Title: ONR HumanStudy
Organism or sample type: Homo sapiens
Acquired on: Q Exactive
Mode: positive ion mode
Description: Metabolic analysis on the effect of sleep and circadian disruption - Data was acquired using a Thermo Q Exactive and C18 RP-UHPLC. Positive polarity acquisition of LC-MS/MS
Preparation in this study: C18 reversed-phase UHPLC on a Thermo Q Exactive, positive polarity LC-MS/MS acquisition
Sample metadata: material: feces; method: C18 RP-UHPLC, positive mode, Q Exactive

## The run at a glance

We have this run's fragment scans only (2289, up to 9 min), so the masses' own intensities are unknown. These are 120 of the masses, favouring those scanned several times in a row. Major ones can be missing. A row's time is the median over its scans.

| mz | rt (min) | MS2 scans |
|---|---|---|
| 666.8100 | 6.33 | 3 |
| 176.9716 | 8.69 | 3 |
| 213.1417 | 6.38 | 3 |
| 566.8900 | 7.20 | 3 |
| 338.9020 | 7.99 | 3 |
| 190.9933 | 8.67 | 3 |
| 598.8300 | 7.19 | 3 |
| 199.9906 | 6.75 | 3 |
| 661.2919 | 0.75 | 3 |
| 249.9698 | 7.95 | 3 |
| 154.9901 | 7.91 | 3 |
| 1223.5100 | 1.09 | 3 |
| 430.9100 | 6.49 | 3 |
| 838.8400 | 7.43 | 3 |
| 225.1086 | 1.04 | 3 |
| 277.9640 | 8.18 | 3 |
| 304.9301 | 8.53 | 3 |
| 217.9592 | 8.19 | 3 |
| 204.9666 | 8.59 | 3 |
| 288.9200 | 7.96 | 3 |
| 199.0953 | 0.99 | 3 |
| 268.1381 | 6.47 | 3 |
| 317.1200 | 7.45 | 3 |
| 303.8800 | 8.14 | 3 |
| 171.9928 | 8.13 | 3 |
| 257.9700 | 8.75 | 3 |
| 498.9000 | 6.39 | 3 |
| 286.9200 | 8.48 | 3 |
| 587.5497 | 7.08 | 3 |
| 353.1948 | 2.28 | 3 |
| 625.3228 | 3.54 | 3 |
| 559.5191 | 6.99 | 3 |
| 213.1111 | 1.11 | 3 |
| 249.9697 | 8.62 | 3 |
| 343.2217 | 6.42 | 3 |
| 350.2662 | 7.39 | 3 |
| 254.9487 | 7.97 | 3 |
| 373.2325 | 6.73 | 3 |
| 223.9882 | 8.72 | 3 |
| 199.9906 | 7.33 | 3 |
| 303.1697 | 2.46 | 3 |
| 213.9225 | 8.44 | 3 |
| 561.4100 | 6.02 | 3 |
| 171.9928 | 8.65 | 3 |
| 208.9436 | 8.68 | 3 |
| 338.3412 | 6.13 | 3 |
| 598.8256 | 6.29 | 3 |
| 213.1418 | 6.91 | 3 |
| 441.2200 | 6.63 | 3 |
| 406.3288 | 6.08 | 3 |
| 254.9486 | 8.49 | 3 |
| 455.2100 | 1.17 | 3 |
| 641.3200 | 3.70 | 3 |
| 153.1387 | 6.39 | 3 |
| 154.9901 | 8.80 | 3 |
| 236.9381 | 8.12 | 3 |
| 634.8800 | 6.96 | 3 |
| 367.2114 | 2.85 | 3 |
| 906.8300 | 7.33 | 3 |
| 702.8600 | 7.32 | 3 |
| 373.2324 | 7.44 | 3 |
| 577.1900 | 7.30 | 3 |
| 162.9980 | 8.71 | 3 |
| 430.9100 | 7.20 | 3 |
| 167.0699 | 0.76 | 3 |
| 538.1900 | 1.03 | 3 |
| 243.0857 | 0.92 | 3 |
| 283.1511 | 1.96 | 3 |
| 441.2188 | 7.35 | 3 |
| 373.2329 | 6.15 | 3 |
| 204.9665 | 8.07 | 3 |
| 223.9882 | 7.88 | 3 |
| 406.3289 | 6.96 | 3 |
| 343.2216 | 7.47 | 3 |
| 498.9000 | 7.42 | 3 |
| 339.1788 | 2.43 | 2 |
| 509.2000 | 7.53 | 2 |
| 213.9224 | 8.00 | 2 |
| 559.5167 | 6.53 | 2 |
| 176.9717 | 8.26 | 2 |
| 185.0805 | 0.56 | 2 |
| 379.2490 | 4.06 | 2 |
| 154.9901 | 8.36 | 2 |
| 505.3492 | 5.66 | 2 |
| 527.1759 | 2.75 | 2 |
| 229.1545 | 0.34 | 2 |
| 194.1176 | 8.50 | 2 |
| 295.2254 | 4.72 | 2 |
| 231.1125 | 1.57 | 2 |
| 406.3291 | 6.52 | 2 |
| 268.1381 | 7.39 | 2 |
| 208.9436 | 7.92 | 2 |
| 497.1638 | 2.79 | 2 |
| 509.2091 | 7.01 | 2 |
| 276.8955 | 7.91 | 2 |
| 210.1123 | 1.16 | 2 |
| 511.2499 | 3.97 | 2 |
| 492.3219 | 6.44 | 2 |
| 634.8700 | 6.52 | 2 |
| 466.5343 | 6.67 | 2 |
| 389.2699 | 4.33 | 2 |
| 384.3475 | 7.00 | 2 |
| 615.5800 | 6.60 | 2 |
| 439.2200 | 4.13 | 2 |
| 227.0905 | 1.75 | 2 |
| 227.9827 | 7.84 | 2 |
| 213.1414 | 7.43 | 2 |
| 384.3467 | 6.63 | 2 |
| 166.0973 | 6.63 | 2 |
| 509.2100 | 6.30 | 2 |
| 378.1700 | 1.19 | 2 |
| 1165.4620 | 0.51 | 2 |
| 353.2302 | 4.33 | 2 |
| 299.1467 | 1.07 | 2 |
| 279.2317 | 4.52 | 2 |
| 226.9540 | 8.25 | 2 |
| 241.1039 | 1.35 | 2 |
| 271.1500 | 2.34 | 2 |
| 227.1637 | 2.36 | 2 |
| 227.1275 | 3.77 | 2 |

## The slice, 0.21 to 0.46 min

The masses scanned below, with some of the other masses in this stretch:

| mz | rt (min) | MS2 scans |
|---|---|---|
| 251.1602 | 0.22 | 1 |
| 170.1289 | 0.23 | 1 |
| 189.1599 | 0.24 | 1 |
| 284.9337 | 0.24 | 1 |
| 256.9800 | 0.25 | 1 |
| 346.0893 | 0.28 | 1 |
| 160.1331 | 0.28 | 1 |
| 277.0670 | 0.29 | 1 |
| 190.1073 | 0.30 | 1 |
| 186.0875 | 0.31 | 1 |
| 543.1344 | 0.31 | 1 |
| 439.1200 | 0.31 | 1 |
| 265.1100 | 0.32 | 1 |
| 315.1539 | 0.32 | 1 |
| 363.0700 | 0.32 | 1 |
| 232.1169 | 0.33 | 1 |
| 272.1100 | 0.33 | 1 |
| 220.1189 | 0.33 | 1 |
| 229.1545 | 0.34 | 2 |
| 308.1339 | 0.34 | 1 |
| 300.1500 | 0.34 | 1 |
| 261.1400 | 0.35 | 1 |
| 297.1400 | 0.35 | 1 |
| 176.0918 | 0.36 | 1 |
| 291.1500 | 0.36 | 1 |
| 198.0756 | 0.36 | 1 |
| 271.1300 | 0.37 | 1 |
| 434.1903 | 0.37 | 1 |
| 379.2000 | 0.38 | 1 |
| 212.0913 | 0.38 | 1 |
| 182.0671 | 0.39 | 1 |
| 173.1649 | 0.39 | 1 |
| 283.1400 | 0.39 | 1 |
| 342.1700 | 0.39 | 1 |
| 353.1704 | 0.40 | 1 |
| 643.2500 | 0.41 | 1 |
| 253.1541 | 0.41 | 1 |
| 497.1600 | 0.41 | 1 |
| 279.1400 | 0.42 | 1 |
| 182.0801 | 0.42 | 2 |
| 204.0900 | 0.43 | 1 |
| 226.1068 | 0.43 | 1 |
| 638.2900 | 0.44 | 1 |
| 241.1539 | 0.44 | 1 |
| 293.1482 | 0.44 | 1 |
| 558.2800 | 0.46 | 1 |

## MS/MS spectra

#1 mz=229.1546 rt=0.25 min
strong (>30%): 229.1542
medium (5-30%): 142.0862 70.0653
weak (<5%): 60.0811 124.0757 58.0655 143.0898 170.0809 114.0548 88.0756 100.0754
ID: Assigned product ions: 142.0862 C7H12NO2+, 70.0653 C4H8N+, 60.0811 C3H10N+. Likely Tmap, CC(C(=O)N1CCCC1C(=O)[O-])[N+](C)(C)C (C11H21N2O3, [M]+). Estimated probability 0.71.
Ranked candidates for C11H20N2O3 [M]+: Tmap, CC(C(=O)N1CCCC1C(=O)[O-])[N+](C)(C)C (0.71); not listed (0.29)

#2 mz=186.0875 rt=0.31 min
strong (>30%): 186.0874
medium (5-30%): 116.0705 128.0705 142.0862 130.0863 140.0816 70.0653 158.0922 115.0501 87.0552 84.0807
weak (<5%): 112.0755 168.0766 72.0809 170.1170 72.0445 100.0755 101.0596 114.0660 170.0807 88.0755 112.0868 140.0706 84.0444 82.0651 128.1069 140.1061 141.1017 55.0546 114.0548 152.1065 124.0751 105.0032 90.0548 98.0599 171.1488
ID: Assigned product ions: 128.0705 C6H10NO2+, 116.0705 C5H10NO2+. Tentative composition C7H12N3O3+. Estimated probability 0.81.

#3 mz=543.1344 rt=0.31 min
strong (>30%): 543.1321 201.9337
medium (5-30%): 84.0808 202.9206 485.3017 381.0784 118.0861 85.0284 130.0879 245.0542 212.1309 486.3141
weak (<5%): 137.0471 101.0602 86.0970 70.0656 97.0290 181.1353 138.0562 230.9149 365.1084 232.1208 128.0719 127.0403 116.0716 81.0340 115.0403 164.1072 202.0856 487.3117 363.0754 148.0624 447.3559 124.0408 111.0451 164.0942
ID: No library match. Formula: undetermined. Fragments with one fitting formula: 118.0861 C5H12NO2+, 101.0602 C5H9O2+, 86.0970 C5H12N+, 85.0284 C4H5O2+, 84.0808 C5H10N+. Commonly read as 84.0808 (lysine or pipecolate immonium), though other structures fit.

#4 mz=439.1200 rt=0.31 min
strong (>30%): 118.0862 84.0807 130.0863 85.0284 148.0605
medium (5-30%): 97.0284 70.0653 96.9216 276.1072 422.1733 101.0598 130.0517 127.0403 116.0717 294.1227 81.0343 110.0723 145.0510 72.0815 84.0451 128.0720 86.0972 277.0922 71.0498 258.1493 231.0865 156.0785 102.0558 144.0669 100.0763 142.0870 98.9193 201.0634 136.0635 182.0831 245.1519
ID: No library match. Formula: undetermined. Fragments with one fitting formula: 118.0862 C5H12NO2+, 85.0284 C4H5O2+, 84.0807 C5H10N+, 81.0343 C5H5O+, 70.0653 C4H8N+. Commonly read as 84.0807 (lysine or pipecolate immonium), 70.0653 (proline immonium), though other structures fit.

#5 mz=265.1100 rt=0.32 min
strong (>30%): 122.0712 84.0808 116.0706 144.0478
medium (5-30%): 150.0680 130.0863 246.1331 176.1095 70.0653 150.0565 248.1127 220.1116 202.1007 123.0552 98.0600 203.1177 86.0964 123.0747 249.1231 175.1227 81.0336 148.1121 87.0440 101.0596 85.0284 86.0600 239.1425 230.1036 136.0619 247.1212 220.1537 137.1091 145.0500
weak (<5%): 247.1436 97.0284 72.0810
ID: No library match. Formula: undetermined. Fragments with one fitting formula: 148.1121 C10H14N+, 87.0440 C4H7O2+, 86.0964 C5H12N+, 84.0808 C5H10N+, 70.0653 C4H8N+. Commonly read as 84.0808 (lysine or pipecolate immonium), 70.0653 (proline immonium), though other structures fit.

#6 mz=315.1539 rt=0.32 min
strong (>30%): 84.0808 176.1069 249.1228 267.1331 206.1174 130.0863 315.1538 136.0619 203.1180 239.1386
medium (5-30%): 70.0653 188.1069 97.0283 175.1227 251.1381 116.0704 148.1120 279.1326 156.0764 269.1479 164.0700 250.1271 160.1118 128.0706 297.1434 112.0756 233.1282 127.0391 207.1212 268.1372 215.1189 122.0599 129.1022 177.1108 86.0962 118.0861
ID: Assigned product ions: 176.1069 C11H14NO+, 84.0808 C5H10N+. C14H23N2O6+; most likely C14H22N2O6 as [M+H]+. No structure assigned. Estimated probability 0.94.
Ranked candidates for C14H22N2O6 [M+H]+: NC(CCCCn1ccc(C(O)C(O)CO)c1C=O)C(=O)O (0.11); not listed (0.89)

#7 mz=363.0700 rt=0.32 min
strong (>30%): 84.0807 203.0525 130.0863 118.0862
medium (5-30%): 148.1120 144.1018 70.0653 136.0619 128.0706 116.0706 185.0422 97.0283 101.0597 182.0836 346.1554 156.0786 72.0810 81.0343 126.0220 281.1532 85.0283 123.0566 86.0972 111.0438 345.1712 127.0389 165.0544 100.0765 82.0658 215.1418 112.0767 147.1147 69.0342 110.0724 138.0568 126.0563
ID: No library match. Ranked ion formulas (unconfirmed): C11H16N4O8P+, score 0.24. Fragments with one fitting formula: 148.1120 C10H14N+, 118.0862 C5H12NO2+, 116.0706 C5H10NO2+, 84.0807 C5H10N+, 70.0653 C4H8N+. Commonly read as 84.0807 (lysine or pipecolate immonium), 70.0653 (proline immonium), though other structures fit.

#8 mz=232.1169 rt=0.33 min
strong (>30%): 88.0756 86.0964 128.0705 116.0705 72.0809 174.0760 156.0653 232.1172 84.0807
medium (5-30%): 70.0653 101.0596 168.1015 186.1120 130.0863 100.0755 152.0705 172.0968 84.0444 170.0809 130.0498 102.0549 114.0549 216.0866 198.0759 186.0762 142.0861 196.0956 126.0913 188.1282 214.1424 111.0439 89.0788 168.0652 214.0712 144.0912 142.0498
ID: The ion is C10H18NO5+. Estimated probability 0.99.

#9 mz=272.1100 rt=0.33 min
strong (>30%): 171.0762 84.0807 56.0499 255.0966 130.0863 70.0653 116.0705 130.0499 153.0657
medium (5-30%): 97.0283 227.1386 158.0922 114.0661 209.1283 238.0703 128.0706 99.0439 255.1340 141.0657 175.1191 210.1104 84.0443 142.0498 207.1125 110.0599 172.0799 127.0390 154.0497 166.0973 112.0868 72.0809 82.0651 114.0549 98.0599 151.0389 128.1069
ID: Tentative composition C10H19NNaO6+. Another ion of the same compound would help confirm this. Estimated probability 0.53.

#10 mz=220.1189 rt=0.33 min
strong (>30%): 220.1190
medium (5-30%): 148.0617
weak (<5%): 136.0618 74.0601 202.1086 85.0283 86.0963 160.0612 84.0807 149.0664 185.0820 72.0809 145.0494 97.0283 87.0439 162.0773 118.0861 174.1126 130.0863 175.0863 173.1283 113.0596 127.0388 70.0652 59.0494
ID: Likely Zeatin, CC(=CCNc1nc[nH]c2ncnc1-2)CO (C10H13N5O, [M+H]+). Estimated probability 0.88. Class: Imidazopyrimidines.
Ranked candidates for C10H13N5O [M+H]+: Zeatin, CC(=CCNc1nc[nH]c2ncnc1-2)CO (0.88); not listed (0.12)

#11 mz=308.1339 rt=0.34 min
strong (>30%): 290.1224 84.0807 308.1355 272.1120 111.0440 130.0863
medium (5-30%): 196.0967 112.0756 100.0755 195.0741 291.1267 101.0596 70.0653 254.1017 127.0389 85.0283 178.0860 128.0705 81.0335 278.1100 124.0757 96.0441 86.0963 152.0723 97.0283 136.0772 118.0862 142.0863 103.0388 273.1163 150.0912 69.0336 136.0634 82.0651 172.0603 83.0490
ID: Formula only (level 4): C12H21NO8, [M+H]+.

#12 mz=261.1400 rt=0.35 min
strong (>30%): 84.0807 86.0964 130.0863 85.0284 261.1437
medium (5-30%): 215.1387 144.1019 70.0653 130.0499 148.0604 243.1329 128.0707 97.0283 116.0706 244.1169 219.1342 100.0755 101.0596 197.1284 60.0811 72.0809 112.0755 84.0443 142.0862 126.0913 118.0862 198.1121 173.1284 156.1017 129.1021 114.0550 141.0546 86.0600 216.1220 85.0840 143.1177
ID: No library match. Formula: undetermined. Fragments with one fitting formula: 114.0550 C5H8NO2+, 84.0807 C5H10N+, 72.0809 C4H10N+, 70.0653 C4H8N+, 60.0811 C3H10N+. Commonly read as 84.0807 (lysine or pipecolate immonium), 70.0653 (proline immonium), though other structures fit.

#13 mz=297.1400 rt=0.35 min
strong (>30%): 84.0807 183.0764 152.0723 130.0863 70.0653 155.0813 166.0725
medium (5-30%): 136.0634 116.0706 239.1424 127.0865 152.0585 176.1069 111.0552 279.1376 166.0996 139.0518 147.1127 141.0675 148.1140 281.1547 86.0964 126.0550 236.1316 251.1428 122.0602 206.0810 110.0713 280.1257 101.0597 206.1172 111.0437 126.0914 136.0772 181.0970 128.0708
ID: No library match. Formula: undetermined. Fragments with one fitting formula: 147.1127 C6H15N2O2+, 111.0552 C5H7N2O+, 86.0964 C5H12N+, 84.0807 C5H10N+, 70.0653 C4H8N+. Commonly read as 84.0807 (lysine or pipecolate immonium), 70.0653 (proline immonium), though other structures fit.

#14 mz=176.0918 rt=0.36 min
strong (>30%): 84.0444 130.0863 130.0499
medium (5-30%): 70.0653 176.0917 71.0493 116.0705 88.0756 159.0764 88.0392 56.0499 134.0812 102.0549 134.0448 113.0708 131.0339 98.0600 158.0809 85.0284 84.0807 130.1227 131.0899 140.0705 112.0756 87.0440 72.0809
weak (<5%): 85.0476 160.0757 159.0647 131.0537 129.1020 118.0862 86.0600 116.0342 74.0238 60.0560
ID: Assigned ions: 130.0863 C6H12NO2+, 130.0499 C5H8NO3+, 116.0705 C5H10NO2+, 84.0444 C4H6NO+, 71.0493 C4H7O+, 70.0653 C4H8N+. C7H14NO4+; most likely C7H13NO4 as [M+H]+. No structure assigned. Estimated probability 0.93.

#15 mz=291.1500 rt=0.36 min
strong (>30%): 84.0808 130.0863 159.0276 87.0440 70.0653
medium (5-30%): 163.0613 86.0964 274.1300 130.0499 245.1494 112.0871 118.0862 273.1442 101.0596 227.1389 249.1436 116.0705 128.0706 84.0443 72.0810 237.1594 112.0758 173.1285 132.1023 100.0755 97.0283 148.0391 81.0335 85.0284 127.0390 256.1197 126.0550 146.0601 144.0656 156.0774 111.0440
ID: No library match. Formula: undetermined. Fragments with one fitting formula: 130.0499 C5H8NO3+, 87.0440 C4H7O2+, 86.0964 C5H12N+, 84.0808 C5H10N+, 70.0653 C4H8N+. Commonly read as 86.0964 (leucine or isoleucine immonium), 84.0808 (lysine or pipecolate immonium), 70.0653 (proline immonium), though other structures fit.

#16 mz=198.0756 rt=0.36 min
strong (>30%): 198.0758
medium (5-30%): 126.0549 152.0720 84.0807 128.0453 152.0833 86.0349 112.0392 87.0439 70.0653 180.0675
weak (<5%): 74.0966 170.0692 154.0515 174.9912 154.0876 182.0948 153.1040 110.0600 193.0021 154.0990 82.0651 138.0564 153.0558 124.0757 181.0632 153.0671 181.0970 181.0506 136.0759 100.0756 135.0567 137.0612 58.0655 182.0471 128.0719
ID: The ion is C9H12NO4+. This scan alone may not settle the call.

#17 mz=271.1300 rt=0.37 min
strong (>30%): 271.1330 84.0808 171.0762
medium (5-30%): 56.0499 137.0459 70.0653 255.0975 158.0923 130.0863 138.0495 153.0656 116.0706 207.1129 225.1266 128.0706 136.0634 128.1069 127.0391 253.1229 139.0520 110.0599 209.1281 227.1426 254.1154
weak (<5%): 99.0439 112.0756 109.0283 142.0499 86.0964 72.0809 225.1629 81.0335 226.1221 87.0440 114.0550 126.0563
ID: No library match. Ranked ion formulas (unconfirmed): C12H19N2O5+, score 0.25. Precursor loses CH2O2 + H2O to 207.1129. Fragments with one fitting formula: 171.0762 C7H11N2O3+, 116.0706 C5H10NO2+, 84.0808 C5H10N+, 70.0653 C4H8N+, 56.0499 C3H6N+. Commonly read as 84.0808 (lysine or pipecolate immonium), 70.0653 (proline immonium), though other structures fit.

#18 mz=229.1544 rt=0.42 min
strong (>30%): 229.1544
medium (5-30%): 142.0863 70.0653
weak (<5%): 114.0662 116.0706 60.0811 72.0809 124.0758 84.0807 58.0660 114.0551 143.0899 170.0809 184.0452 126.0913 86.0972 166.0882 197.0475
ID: Tentatively Tmap, CC(C(=O)N1CCCC1C(=O)[O-])[N+](C)(C)C (C11H21N2O3, [M]+). Estimated probability 0.68. Class: Carboxylic acids and derivatives.
Ranked candidates for C11H20N2O3 [M]+: Tmap, CC(C(=O)N1CCCC1C(=O)[O-])[N+](C)(C)C (0.68); not listed (0.32)

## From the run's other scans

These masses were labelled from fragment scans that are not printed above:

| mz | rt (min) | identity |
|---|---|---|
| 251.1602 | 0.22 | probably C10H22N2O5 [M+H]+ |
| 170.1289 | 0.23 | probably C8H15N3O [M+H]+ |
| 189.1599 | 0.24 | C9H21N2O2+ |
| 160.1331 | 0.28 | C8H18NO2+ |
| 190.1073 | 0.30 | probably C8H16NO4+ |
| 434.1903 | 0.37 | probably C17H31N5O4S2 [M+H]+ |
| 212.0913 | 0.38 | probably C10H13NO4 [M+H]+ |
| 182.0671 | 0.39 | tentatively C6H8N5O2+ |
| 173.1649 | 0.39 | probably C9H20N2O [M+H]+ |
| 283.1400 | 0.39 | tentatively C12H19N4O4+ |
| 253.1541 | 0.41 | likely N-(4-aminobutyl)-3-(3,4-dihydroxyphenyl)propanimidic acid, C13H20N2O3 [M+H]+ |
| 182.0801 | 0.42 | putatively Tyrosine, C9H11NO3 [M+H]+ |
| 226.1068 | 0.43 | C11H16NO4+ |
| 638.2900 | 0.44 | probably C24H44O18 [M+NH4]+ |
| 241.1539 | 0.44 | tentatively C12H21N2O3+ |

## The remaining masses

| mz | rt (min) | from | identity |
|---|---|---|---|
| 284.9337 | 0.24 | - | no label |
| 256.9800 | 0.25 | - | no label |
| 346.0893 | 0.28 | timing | probably [M+K]+ of the molecule that gives 308.1339 (C12H21NO8) |
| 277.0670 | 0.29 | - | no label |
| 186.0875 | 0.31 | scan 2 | tentatively C7H12N3O3+ |
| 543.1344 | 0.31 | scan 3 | no label |
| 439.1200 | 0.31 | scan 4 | no label |
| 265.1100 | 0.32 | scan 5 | no label |
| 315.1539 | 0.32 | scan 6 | probably C14H22N2O6 [M+H]+ |
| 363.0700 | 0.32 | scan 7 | no label |
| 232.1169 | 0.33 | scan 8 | C10H18NO5+ |
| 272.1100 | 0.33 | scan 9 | tentatively C10H19NNaO6+ |
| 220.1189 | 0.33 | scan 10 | likely Zeatin, C10H13N5O [M+H]+ |
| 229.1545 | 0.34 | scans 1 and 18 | likely Tmap, C11H21N2O3 [M]+ |
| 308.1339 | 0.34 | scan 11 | probably C12H21NO8 [M+H]+ |
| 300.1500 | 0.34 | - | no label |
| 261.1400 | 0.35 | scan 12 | no label |
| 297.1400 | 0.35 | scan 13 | no label |
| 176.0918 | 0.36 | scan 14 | probably C7H13NO4 [M+H]+ |
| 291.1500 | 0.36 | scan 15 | no label |
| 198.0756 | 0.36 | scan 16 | probably C9H12NO4+ |
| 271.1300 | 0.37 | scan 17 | no label |
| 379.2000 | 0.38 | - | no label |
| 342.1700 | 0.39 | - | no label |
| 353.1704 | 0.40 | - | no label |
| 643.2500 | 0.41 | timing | probably [M+Na]+ of the molecule that gives 638.2900 (C24H44O18) |
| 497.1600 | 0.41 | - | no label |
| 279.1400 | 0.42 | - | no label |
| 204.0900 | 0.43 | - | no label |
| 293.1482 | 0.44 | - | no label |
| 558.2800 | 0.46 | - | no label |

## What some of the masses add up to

- At 0.34 min, 2 masses probably come from one molecule, C12H21NO8: 308.1339 [M+H]+ and 346.0893 [M+K]+.
- At 0.44 min, 2 masses probably come from one molecule, C24H44O18: 638.2900 [M+NH4]+ and 643.2500 [M+Na]+.